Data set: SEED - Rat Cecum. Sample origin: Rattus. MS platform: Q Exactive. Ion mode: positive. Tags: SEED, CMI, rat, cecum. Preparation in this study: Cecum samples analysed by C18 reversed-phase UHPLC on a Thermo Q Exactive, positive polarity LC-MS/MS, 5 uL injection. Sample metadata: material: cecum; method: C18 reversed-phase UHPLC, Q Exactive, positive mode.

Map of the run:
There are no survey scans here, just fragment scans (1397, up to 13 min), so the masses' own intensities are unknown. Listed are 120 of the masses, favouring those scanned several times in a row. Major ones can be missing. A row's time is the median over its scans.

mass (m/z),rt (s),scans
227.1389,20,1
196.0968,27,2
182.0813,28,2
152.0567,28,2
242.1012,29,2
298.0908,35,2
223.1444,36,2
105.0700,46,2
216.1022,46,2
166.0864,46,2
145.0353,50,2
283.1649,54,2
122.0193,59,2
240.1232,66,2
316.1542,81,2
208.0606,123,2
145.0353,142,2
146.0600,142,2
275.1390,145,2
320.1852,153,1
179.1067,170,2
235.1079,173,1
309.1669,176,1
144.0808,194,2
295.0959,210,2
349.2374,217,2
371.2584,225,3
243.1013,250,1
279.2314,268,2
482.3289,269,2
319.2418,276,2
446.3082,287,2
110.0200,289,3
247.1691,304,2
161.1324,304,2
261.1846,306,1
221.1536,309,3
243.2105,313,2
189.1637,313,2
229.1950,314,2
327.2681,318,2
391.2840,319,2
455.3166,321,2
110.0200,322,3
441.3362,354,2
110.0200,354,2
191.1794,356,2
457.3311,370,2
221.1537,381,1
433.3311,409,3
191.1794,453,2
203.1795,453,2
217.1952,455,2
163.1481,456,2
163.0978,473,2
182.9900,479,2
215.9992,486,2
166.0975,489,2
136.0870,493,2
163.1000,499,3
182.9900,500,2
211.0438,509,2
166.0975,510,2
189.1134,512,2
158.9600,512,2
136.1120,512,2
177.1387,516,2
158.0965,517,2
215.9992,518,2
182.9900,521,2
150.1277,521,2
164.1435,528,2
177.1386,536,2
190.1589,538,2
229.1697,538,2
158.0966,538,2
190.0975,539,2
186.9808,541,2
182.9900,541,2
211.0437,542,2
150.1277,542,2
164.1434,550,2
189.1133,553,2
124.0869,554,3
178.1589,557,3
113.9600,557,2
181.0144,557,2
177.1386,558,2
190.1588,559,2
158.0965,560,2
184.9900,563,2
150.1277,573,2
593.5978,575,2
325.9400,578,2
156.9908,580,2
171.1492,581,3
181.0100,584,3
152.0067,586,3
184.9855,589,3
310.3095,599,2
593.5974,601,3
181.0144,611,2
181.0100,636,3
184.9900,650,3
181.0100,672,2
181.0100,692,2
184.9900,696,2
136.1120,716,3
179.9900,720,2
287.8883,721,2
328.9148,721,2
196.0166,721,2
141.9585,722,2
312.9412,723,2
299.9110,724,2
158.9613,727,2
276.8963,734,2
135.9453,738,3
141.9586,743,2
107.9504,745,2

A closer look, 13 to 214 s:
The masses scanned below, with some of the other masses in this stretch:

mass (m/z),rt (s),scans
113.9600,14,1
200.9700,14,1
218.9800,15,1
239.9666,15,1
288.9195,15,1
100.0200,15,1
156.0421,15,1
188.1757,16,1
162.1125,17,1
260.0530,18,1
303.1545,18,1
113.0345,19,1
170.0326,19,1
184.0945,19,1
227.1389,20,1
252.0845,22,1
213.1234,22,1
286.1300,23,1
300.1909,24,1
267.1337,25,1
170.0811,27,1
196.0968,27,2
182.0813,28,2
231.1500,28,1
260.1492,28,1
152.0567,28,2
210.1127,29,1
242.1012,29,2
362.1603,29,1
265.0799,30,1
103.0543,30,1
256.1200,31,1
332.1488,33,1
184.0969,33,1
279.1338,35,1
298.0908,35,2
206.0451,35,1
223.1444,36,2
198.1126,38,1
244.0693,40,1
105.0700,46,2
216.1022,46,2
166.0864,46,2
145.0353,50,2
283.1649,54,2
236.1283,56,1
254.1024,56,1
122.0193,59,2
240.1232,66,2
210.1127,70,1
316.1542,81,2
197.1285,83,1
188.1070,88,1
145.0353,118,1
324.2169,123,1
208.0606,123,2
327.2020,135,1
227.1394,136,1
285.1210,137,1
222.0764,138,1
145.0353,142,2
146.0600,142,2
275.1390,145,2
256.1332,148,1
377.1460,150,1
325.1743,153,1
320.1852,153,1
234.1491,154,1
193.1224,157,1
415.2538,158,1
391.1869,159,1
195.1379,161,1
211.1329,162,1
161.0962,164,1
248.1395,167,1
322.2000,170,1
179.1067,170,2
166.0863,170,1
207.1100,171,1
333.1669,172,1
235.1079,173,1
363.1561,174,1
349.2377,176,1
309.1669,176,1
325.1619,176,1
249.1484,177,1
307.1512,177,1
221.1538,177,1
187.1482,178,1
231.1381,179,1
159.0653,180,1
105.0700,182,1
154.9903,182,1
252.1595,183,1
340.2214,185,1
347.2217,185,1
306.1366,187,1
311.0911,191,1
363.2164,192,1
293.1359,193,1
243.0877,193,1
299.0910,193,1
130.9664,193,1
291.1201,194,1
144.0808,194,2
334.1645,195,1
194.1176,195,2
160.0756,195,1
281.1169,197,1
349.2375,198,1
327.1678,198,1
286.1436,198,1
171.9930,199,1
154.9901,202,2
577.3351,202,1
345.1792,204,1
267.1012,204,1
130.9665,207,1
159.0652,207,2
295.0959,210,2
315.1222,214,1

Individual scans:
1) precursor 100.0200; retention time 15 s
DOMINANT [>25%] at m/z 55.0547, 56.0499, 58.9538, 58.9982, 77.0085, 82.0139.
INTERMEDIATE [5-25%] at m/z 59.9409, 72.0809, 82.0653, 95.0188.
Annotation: Formula: undetermined. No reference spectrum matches.

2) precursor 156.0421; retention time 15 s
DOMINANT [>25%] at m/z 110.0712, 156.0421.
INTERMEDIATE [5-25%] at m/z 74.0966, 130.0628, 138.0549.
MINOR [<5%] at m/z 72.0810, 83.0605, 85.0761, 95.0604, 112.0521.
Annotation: Likely inorganic or metal-containing ion. This scan alone may not settle the call.

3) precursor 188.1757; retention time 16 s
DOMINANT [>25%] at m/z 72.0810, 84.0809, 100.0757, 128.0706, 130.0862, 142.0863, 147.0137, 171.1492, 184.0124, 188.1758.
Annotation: [M+H]+ of C9H21N3O, probably N1-Acetylspermidine, CC(=O)NCCCNCCCCN.

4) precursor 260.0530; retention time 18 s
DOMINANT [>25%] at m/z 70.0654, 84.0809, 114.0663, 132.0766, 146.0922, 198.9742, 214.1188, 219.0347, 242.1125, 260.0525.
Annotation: Best ion formula, uncertain: C11H11NNaO5+. This ion alone may not settle the call.

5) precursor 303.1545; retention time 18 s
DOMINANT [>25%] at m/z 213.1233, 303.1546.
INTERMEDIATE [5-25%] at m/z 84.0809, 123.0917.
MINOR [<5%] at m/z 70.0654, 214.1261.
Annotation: Mass differences fit C6H12O6 to 123.0917. Ranked ion formulas (unconfirmed): C13H23N2O6+ 0.84. If right, neutral C13H22N2O6, [M+H]+. If C13H23N2O6+: assigned product ions: 213.1233 C10H17N2O3+, 123.0917 C7H11N2+, 84.0809 C5H10N+, 70.0654 C4H8N+. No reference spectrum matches.

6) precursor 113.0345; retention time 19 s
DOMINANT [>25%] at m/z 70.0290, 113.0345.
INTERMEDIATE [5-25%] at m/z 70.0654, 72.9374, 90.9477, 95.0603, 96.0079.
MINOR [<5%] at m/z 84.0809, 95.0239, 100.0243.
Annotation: [M+H]+ of C4H4N2O2, probably Uracil, O=c1cc[nH]c(=O)[nH]1. Class: Diazines.
Ranked candidates for C4H4N2O2 [M+H]+:
- Uracil, O=c1cc[nH]c(=O)[nH]1 0.79
- not listed 0.21
Annotated peaks:
- m/z 70.0290 C3H4NO+ loss of HNCO
- m/z 95.0239 C4H3N2O+ loss of H2O
- m/z 96.0079 C4H2NO2+ loss of NH3
- m/z 113.0345 precursor

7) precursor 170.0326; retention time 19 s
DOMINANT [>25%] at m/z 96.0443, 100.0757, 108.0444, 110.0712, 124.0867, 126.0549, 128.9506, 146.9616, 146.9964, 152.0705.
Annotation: Likely inorganic or metal-containing ion. This scan alone may not settle the call.

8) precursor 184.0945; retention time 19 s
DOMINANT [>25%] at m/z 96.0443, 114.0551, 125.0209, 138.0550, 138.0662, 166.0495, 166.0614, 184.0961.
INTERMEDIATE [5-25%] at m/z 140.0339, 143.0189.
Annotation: Best ion formula, uncertain: C7H15NNaO3+.

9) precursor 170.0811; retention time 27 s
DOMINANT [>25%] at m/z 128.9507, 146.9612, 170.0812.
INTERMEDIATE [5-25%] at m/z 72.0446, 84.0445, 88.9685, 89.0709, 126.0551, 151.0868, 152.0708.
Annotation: The ion is C8H12NO3+. This scan alone may not settle the call.

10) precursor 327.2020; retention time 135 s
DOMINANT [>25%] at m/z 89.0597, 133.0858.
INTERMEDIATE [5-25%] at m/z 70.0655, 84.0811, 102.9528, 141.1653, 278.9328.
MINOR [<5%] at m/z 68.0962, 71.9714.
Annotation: C14H30O8, seen as [M+H]+; assigned to heptaethylene glycol, OCCOCCOCCOCCOCCOCCOCCO. Class: Organooxygen compounds. This scan alone may not settle the call.
Ranked candidates for C14H30O8 [M+H]+:
- heptaethylene glycol, OCCOCCOCCOCCOCCOCCOCCO 0.91
- not listed 0.09
Annotated peaks:
- m/z 89.0597 C4H9O2+ (*CCOCCO)
- m/z 133.0858 C6H13O3+ (*CCOCCOCCO)

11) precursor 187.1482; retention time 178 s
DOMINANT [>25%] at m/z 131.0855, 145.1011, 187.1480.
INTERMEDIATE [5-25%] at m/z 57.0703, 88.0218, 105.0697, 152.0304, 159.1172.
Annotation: The ion is C14H19+.
Annotated peaks:
- m/z 57.0703 C4H9+ loss of C10H10
- m/z 105.0697 C8H9+ loss of C6H10
- m/z 131.0855 C10H11+ loss of C4H8
- m/z 145.1011 C11H13+ loss of C3H6
- m/z 159.1172 C12H15+ loss of C2H4
- m/z 187.1480 precursor

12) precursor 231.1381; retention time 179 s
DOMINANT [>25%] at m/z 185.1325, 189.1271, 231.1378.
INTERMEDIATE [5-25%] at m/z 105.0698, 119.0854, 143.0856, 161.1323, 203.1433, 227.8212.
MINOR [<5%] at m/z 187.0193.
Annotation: The ion is C15H19O2+.
Annotated peaks:
- m/z 105.0698 C8H9+ loss of C7H10O2
- m/z 119.0854 C9H11+ loss of C6H8O2
- m/z 143.0856 C11H11+ loss of C4H8O2
- m/z 161.1323 C12H17+ loss of C3H2O2
- m/z 185.1325 C14H17+ loss of CH2O2
- m/z 189.1271 C13H17O+ loss of C2H2O
- m/z 203.1433 C14H19O+ loss of CO
- m/z 231.1378 precursor

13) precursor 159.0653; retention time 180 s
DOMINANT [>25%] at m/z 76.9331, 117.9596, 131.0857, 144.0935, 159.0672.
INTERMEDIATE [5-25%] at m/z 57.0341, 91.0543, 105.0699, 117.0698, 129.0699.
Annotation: Best ion formula, uncertain: C7H11O4+. This scan alone may not settle the call.

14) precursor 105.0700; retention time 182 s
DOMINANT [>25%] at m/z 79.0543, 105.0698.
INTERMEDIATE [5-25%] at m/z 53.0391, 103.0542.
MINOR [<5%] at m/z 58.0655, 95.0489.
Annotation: The ion is C8H9+.
Annotated peaks:
- m/z 53.0391 C4H5+ loss of C4H4
- m/z 79.0543 C6H7+ loss of C2H2
- m/z 105.0698 precursor

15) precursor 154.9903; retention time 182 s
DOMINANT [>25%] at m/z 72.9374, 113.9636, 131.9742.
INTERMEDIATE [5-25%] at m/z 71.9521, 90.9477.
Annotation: Likely inorganic or metal-containing ion.

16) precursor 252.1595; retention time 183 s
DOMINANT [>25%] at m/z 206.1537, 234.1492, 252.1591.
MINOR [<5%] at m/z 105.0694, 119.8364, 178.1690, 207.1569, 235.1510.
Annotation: Ion C14H22NO3+, likely [M+H]+ of C14H21NO3; structure open.
Ranked candidates for C14H21NO3 [M+H]+:
- CC(C)CC(NCCc1ccc(O)cc1)C(=O)O 0.10
- 8-(5-hydroxy-6-methyl-2-pyridinyl)octanoic acid, Cc1nc(CCCCCCCC(=O)O)ccc1O 0.06
- 2-[(2-hydroxy-2-phenylethyl)amino]-4-methylpentanoic acid, CC(C)CC(NCC(O)c1ccccc1)C(=O)O 0.05
- not listed 0.79
Annotated peaks:
- m/z 105.0694 C8H9+ loss of C6H13NO3
- m/z 206.1537 C13H20NO+ loss of CH2O2
- m/z 234.1492 C14H20NO2+ loss of H2O
- m/z 252.1591 precursor

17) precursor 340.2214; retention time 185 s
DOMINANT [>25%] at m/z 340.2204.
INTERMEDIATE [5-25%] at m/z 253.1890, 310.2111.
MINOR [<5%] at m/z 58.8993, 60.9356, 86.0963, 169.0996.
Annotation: Mass differences fit CH2O to 310.2111. Low-mass fragments fit 86.0963 C5H12N+. Formula: undetermined. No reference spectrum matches.

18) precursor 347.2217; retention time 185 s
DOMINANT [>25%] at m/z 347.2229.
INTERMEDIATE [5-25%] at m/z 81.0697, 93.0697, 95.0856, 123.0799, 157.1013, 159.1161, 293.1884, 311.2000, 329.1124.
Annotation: The ion is C21H31O4+.
Ranked candidates:
- Corticosterone, CC12CCC(=O)C=C1CCC1C2C(O)CC2(C)C(C(=O)CO)CCC12 as [M+H]+ 0.13
- CC12CCC(O)CC1=CCC1C2CCC2(C)C3C4COC12OC3CO4 as [M+H]+ 0.09
- Tetrahydrocortisone, CC12CCC(O)CC1CCC1C2C(=O)CC2(C)C1CCC2(O)C(=O)CO as [M+H-H2O]+ 0.08
- 17alpha-hydroxy-5alpha-pregnan-3,11,20-trione, CC(=O)C1(O)CCC2C3CCC4CC(=O)CCC4(C)C3C(=O)CC21C as [M+H]+ 0.07
- CC12CCC(O)CC1=CCC1C2CCC2(C)C1CC1OC12C(=O)CO as [M+H]+ 0.06
- not listed 0.57
Annotated peaks:
- m/z 81.0697 C6H9+
- m/z 93.0697 C7H9+
- m/z 95.0856 C7H11+
- m/z 123.0799 C8H11O+
- m/z 157.1013 C12H13+ loss of C9H18O4
- m/z 159.1161 C12H15+ loss of C9H16O4
- m/z 311.2000 C21H27O2+ loss of 2 H2O
- m/z 347.2229 precursor

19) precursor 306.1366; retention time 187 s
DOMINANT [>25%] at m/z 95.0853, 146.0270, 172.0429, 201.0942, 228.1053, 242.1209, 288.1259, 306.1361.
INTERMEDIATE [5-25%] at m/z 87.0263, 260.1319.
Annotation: Ion C13H24NO5S+, likely [M+H]+ of C13H23NO5S; structure open. Class: Carboxylic acids and derivatives.
Annotated peaks:
- m/z 87.0263 C4H7S+
- m/z 95.0853 C7H11+
- m/z 146.0270 C5H8NO2S+ loss of C8H16O3
- m/z 172.0429 C7H10NO2S+ loss of C6H14O3
- m/z 201.0942 C10H17O2S+ loss of C3H7NO3
- m/z 228.1053 C11H18NO2S+ loss of C2H6O3
- m/z 242.1209 C12H20NO2S+ loss of CH2O2 + H2O
- m/z 260.1319 C12H22NO3S+ loss of CH2O2
- m/z 288.1259 C13H22NO4S+ loss of H2O
- m/z 306.1361 precursor

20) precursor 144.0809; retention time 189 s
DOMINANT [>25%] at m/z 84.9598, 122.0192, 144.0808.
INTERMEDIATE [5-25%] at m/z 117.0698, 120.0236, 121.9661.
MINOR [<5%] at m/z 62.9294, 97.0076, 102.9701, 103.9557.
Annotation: The ion is C10H10N+. This ion alone may not settle the call.

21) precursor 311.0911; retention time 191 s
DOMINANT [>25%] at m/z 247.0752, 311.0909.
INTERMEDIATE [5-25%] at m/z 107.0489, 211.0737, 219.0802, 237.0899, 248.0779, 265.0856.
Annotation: Ion C18H15O5+, likely [M+H]+ of C18H14O5; structure open.
Annotated peaks:
- m/z 107.0489 C7H7O+
- m/z 219.0802 C16H11O+ loss of C2H4O4
- m/z 247.0752 C17H11O2+ loss of CH2O2 + H2O
- m/z 265.0856 C17H13O3+ loss of CH2O2
- m/z 311.0909 precursor

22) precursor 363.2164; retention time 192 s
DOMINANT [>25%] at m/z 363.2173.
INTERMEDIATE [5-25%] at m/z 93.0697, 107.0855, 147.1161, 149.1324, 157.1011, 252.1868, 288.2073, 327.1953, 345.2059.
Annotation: Ion C21H31O5+, likely [M+H]+ of C21H30O5; structure open. Class: Steroids and steroid derivatives.
Ranked candidates for C21H30O5 [M+H]+:
- 17,21-dihydroxy-5beta-pregnane-3,11,20-trione, CC12CCC(=O)CC1CCC1C2C(=O)CC2(C)C1CCC2(O)C(=O)CO 0.37
- CC12CCC3C(CCC4=CC(=O)CC(O)C43C)C1CCC2C(=O)C(O)O 0.06
- not listed 0.57
Annotated peaks:
- m/z 93.0697 C7H9+
- m/z 107.0855 C8H11+
- m/z 147.1161 C11H15+
- m/z 149.1324 C11H17+
- m/z 157.1011 C12H13+
- m/z 252.1868 C19H24+•
- m/z 288.2073 C19H28O2+•
- m/z 327.1953 C21H27O3+ loss of 2 H2O
- m/z 345.2059 C21H29O4+ loss of H2O
- m/z 363.2173 precursor

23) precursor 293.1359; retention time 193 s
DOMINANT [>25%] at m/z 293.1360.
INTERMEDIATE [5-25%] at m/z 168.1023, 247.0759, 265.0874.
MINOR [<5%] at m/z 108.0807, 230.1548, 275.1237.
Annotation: Low-mass fragments fit 168.1023 C9H14NO2+, 108.0807 C7H10N+. Formula: undetermined. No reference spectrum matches.

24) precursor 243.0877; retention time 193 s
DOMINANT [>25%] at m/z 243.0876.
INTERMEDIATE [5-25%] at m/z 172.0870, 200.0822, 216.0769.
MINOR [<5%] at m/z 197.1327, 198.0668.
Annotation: C12H10N4O2, seen as [M+H]+; assigned to lumichrome, Cc1cc2nc3[nH]c(=O)[nH]c(=O)c3nc2cc1C. Class: Pteridines and derivatives.
Ranked candidates for C12H10N4O2 [M+H]+:
- lumichrome, Cc1cc2nc3[nH]c(=O)[nH]c(=O)c3nc2cc1C 0.94
- not listed 0.06
Annotated peaks:
- m/z 172.0870 C10H10N3+ loss of C2HNO2
- m/z 198.0668 C11H8N3O+ loss of CH3NO
- m/z 200.0822 C11H10N3O+ loss of HNCO
- m/z 216.0769 C11H10N3O2+ loss of HCN
- m/z 243.0876 precursor

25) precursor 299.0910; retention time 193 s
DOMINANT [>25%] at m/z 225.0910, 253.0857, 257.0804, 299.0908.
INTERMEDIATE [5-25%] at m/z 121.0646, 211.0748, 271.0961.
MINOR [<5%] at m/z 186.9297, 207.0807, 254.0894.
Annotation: The ion is C17H15O5+.
Annotated peaks:
- m/z 121.0646 C8H9O+ loss of C9H6O4
- m/z 207.0807 C15H11O+ loss of C2H4O4
- m/z 211.0748 C14H11O2+ loss of C3H4O3
- m/z 225.0910 C15H13O2+ loss of C2H2O3
- m/z 253.0857 C16H13O3+ loss of CH2O2
- m/z 257.0804 C15H13O4+ loss of C2H2O
- m/z 271.0961 C16H15O4+ loss of CO
- m/z 299.0908 precursor

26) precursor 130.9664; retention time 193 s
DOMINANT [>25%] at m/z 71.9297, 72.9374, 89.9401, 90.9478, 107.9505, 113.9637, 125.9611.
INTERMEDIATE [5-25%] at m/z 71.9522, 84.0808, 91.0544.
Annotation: Likely inorganic or metal-containing ion.

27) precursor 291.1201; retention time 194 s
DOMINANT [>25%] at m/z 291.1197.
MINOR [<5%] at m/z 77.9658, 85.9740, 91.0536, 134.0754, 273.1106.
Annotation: Ion C14H20NaO5+, likely [M+Na]+ of C14H20O5; structure open.

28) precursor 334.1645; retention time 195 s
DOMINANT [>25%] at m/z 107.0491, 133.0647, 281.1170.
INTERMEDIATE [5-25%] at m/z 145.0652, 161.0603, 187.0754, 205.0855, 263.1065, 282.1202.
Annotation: Ion C18H24NO5+, likely [M+NH4]+ of C18H20O5; structure open.
Annotated peaks:
- m/z 107.0491 C7H7O+
- m/z 133.0647 C9H9O+
- m/z 145.0652 C10H9O+ loss of C8H15NO4
- m/z 161.0603 C10H9O2+ loss of C8H15NO3
- m/z 187.0754 C12H11O2+ loss of C6H13NO3
- m/z 205.0855 C12H13O3+ loss of C6H11NO2
- m/z 263.1065 C18H15O2+
- m/z 281.1170 C18H17O3+ loss of 2 H2O + NH3

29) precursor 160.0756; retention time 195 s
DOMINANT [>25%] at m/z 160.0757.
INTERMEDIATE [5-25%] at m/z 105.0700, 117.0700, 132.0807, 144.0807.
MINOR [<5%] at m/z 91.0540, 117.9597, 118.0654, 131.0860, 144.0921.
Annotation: Ion C10H10NO+, likely [M+H]+ of C10H9NO; structure open.
Annotated peaks:
- m/z 91.0540 C7H7+ loss of C3H3NO
- m/z 105.0700 C8H9+ loss of C2HNO
- m/z 117.0700 C9H9+ loss of HNCO
- m/z 118.0654 C8H8N+ loss of C2H2O
- m/z 132.0807 C9H10N+ loss of CO
- m/z 160.0757 precursor

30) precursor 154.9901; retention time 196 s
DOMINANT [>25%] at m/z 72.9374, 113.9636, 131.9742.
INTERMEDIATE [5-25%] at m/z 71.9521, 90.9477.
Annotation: Likely inorganic or metal-containing ion.

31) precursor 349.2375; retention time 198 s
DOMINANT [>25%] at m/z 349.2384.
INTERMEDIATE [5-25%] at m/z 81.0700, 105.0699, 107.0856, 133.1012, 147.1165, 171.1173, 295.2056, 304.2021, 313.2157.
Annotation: [M+H]+ of C21H32O4; a weak lead is Alfadolone, CC12CC(=O)C3C(CCC4CC(O)CCC43C)C1CCC2C(=O)CO or something close to it.
Ranked candidates for C21H32O4 [M+H]+:
- Alfadolone, CC12CC(=O)C3C(CCC4CC(O)CCC43C)C1CCC2C(=O)CO 0.45
- CC(=O)C1(O)CCC2C3CCC4CC(O)CCC4(C)C3C(=O)CC21C 0.20
- CC(=O)C1CCC2C3CCC4CC(O)C(O)CC4(C)C3C(=O)CC12C 0.07
- not listed 0.28
Annotated peaks:
- m/z 81.0700 C6H9+
- m/z 105.0699 C8H9+
- m/z 107.0856 C8H11+
- m/z 133.1012 C10H13+
- m/z 147.1165 C11H15+
- m/z 171.1173 C13H15+ loss of C8H18O4
- m/z 295.2056 C21H27O+ loss of 3 H2O
- m/z 304.2021 C19H28O3+•
- m/z 313.2157 C21H29O2+ loss of 2 H2O
- m/z 349.2384 precursor

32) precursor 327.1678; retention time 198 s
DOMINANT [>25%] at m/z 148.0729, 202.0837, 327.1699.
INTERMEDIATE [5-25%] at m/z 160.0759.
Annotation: Ion C17H24N2NaO3+, likely [M+Na]+ of C17H24N2O3; structure open.
Annotated peaks:
- m/z 148.0729 C7H11NNaO+ loss of C10H13NO2
- m/z 160.0759 C10H10NO+ loss of C7H14NNaO2
- m/z 202.0837 C10H13NNaO2+ loss of C7H11NO
- m/z 327.1699 precursor

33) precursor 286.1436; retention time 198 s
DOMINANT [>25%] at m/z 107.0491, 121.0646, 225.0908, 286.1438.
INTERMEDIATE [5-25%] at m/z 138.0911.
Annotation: [M+H]+ of C17H19NO3, probably 3-(4-hydroxyphenyl)-N-[2-(4-hydroxyphenyl)ethyl]propanamide, O=C(CCc1ccc(O)cc1)NCCc1ccc(O)cc1. Class: Phenols.
Ranked candidates for C17H19NO3 [M+H]+:
- 3-(4-hydroxyphenyl)-N-[2-(4-hydroxyphenyl)ethyl]propanamide, O=C(CCc1ccc(O)cc1)NCCc1ccc(O)cc1 0.72
- not listed 0.28
Annotated peaks:
- m/z 107.0491 C7H7O+ hydroxybenzyl
- m/z 121.0646 C8H9O+ (*CCc1ccc(O)cc1)
- m/z 138.0911 C8H12NO+ (*NCCc1ccc(O)cc1)
- m/z 225.0908 C15H13O2+ loss of C2H7NO
- m/z 286.1438 precursor

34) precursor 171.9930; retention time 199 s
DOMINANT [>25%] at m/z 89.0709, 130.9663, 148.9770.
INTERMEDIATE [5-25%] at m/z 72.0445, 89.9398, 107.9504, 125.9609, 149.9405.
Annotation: Likely inorganic or metal-containing ion.

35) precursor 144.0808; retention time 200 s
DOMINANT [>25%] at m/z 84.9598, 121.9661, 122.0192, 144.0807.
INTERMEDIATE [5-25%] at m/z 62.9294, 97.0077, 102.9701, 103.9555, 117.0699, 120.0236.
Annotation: The ion is C10H10N+. Possibly formed in the source. Much of the strong signal is not assigned to this ion.

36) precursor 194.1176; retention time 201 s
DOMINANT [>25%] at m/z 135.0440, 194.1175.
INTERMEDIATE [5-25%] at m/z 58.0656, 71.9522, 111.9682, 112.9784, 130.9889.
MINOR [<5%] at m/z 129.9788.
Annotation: Ion C11H16NO2+, likely [M]+ of C11H16NO2; structure open.
Ranked candidates for C11H16NO2 [M]+:
- (4-carboxyphenyl)methyl-trimethylazanium, C[N+](C)(C)Cc1ccc(C(=O)O)cc1 0.48
- (3-carboxyphenyl)methyl-trimethylazanium, C[N+](C)(C)Cc1cccc(C(=O)O)c1 0.03
- not listed 0.49
Annotated peaks:
- m/z 58.0656 C3H8N+ loss of C8H8O2
- m/z 135.0440 C8H7O2+ loss of C3H9N
- m/z 194.1175 precursor

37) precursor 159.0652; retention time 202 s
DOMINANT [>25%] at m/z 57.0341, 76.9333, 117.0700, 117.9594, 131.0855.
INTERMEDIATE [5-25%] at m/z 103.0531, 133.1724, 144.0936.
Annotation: Best ion formula, uncertain: C7H11O4+. This scan alone may not settle the call.

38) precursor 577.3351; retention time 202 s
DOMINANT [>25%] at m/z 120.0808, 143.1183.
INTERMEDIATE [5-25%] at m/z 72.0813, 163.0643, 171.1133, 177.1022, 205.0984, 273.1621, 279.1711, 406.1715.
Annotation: Ion C28H45N6O7+, likely [M+H]+ of C28H44N6O7; structure open.
Annotated peaks:
- m/z 72.0813 C4H10N+
- m/z 120.0808 C8H10N+
- m/z 143.1183 C7H15N2O+
- m/z 171.1133 C8H15N2O2+
- m/z 177.1022 C10H13N2O+
- m/z 279.1711 C15H23N2O3+
- m/z 406.1715 C18H24N5O6+ loss of C10H21NO

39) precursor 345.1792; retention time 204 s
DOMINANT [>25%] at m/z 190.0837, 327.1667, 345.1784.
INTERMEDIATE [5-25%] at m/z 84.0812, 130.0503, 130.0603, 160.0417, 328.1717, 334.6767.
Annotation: Low-mass fragments fit 130.0503 C5H8NO3+, 84.0812 C5H10N+. Formula: undetermined. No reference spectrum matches.

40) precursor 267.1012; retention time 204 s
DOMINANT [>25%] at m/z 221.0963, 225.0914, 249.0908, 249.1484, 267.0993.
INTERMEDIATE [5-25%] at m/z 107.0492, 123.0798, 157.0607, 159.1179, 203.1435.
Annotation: Mass differences fit H2O to 249.0908, C2H2O to 225.0914, CH2O2 to 221.0963. Low-mass fragments fit 107.0492 C7H7O+. Formula: undetermined. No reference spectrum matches.

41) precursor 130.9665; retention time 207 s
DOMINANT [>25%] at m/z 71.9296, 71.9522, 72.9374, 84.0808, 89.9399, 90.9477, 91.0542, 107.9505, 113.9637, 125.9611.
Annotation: Likely inorganic or metal-containing ion.

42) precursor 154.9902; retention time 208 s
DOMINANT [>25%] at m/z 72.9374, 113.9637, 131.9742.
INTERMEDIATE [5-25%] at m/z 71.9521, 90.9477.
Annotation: Likely inorganic or metal-containing ion.

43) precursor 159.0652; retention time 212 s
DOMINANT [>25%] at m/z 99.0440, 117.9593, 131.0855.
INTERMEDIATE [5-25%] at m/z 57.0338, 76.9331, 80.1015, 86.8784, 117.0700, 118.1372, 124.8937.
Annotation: Best ion formula, uncertain: C7H11O4+. This scan alone may not settle the call.

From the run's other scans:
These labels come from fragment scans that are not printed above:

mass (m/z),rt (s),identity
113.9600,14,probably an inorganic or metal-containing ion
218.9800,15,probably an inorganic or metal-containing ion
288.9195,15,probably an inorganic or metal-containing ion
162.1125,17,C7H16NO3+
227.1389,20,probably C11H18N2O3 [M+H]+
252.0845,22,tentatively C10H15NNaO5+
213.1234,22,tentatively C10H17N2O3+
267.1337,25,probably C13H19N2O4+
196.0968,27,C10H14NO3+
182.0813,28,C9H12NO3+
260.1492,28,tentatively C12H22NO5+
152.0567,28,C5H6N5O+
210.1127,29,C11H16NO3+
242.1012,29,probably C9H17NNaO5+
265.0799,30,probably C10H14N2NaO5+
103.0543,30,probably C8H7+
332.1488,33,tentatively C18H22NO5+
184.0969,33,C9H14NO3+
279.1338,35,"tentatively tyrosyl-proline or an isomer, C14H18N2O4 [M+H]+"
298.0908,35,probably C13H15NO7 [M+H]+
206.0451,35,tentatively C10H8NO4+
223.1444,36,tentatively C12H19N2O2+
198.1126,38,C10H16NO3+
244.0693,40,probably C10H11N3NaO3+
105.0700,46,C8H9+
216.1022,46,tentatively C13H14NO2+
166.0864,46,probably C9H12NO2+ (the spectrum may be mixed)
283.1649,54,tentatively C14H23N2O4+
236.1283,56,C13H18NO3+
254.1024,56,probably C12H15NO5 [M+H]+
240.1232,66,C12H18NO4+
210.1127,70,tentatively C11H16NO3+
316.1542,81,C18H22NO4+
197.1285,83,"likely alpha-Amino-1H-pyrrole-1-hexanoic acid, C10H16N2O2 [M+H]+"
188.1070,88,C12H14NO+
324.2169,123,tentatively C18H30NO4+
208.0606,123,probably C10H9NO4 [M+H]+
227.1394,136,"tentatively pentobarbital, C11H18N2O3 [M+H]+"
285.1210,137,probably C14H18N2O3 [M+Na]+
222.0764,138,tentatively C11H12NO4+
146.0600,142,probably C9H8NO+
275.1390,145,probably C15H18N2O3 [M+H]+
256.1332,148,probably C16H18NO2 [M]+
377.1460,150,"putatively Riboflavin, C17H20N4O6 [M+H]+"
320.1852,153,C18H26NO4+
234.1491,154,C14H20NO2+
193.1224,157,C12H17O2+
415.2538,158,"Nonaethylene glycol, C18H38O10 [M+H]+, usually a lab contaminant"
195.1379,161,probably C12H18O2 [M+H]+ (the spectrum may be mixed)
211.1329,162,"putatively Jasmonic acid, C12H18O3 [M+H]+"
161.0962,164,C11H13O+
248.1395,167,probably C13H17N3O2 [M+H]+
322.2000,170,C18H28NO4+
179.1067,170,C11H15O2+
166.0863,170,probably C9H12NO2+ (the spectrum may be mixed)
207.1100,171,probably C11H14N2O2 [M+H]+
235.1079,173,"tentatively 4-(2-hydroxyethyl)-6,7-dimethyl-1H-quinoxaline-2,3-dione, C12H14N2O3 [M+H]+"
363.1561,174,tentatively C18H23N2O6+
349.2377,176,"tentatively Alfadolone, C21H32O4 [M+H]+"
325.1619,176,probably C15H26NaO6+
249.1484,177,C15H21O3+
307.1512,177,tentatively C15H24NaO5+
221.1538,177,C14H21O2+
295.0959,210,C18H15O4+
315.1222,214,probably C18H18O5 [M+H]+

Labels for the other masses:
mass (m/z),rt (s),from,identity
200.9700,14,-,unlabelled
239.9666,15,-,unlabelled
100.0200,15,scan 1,unlabelled
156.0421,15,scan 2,probably an inorganic or metal-containing ion
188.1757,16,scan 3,"likely N1-Acetylspermidine, C9H21N3O [M+H]+"
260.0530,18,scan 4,tentatively C11H11NNaO5+
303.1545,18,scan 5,unlabelled
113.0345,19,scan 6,"likely Uracil, C4H4N2O2 [M+H]+"
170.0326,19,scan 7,probably an inorganic or metal-containing ion
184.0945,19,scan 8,tentatively C7H15NNaO3+
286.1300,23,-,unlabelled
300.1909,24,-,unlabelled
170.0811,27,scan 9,probably C8H12NO3+
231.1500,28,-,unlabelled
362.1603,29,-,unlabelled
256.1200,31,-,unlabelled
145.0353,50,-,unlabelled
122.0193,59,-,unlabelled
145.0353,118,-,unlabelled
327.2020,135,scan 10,"likely heptaethylene glycol, C14H30O8 [M+H]+, usually a lab contaminant"
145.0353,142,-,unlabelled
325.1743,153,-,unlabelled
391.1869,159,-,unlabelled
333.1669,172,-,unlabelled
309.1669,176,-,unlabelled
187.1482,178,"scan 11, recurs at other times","C14H19+ (perhaps background, or a peak's tail)"
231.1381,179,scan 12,C15H19O2+
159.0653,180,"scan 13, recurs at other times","tentatively C7H11O4+ (perhaps background, or a peak's tail)"
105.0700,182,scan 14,C8H9+
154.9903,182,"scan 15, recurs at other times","probably an inorganic or metal-containing ion (perhaps background, or a peak's tail)"
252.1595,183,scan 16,probably C14H21NO3 [M+H]+
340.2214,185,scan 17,unlabelled
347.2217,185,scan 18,C21H31O4+
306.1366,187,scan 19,probably C13H23NO5S [M+H]+
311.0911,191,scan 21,probably C18H14O5 [M+H]+
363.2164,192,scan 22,probably C21H30O5 [M+H]+
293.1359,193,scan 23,unlabelled
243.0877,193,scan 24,"lumichrome, C12H10N4O2 [M+H]+"
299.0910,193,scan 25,C17H15O5+
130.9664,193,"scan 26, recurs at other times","probably an inorganic or metal-containing ion (perhaps background, or a peak's tail)"
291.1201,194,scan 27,probably C14H20O5 [M+Na]+
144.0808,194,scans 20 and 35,probably C10H10N+
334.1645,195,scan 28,probably C18H20O5 [M+NH4]+
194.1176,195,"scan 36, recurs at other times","probably C11H16NO2 [M]+ (perhaps background, or a peak's tail)"
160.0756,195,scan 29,probably C10H9NO [M+H]+
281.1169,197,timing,probably [M+H-2H2O]+ of the molecule that gives 334.1645 (C18H20O5)
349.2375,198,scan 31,"tentatively Alfadolone or an isomer, C21H32O4 [M+H]+"
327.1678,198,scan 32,probably C17H24N2O3 [M+Na]+
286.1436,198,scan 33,"likely 3-(4-hydroxyphenyl)-N-[2-(4-hydroxyphenyl)ethyl]propanamide, C17H19NO3 [M+H]+"
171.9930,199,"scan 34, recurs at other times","probably an inorganic or metal-containing ion (perhaps background, or a peak's tail)"
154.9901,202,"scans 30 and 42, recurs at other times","probably an inorganic or metal-containing ion (perhaps background, or a peak's tail)"
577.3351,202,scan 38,probably C28H44N6O7 [M+H]+
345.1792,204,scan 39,unlabelled
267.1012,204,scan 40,unlabelled
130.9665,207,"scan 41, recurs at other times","probably an inorganic or metal-containing ion (perhaps background, or a peak's tail)"
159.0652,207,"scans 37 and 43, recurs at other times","tentatively C7H11O4+ (perhaps background, or a peak's tail)"

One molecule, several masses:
- At 195 s, 2 masses probably come from one molecule, C18H20O5: 334.1645 [M+NH4]+ and 281.1169 [M+H-2H2O]+.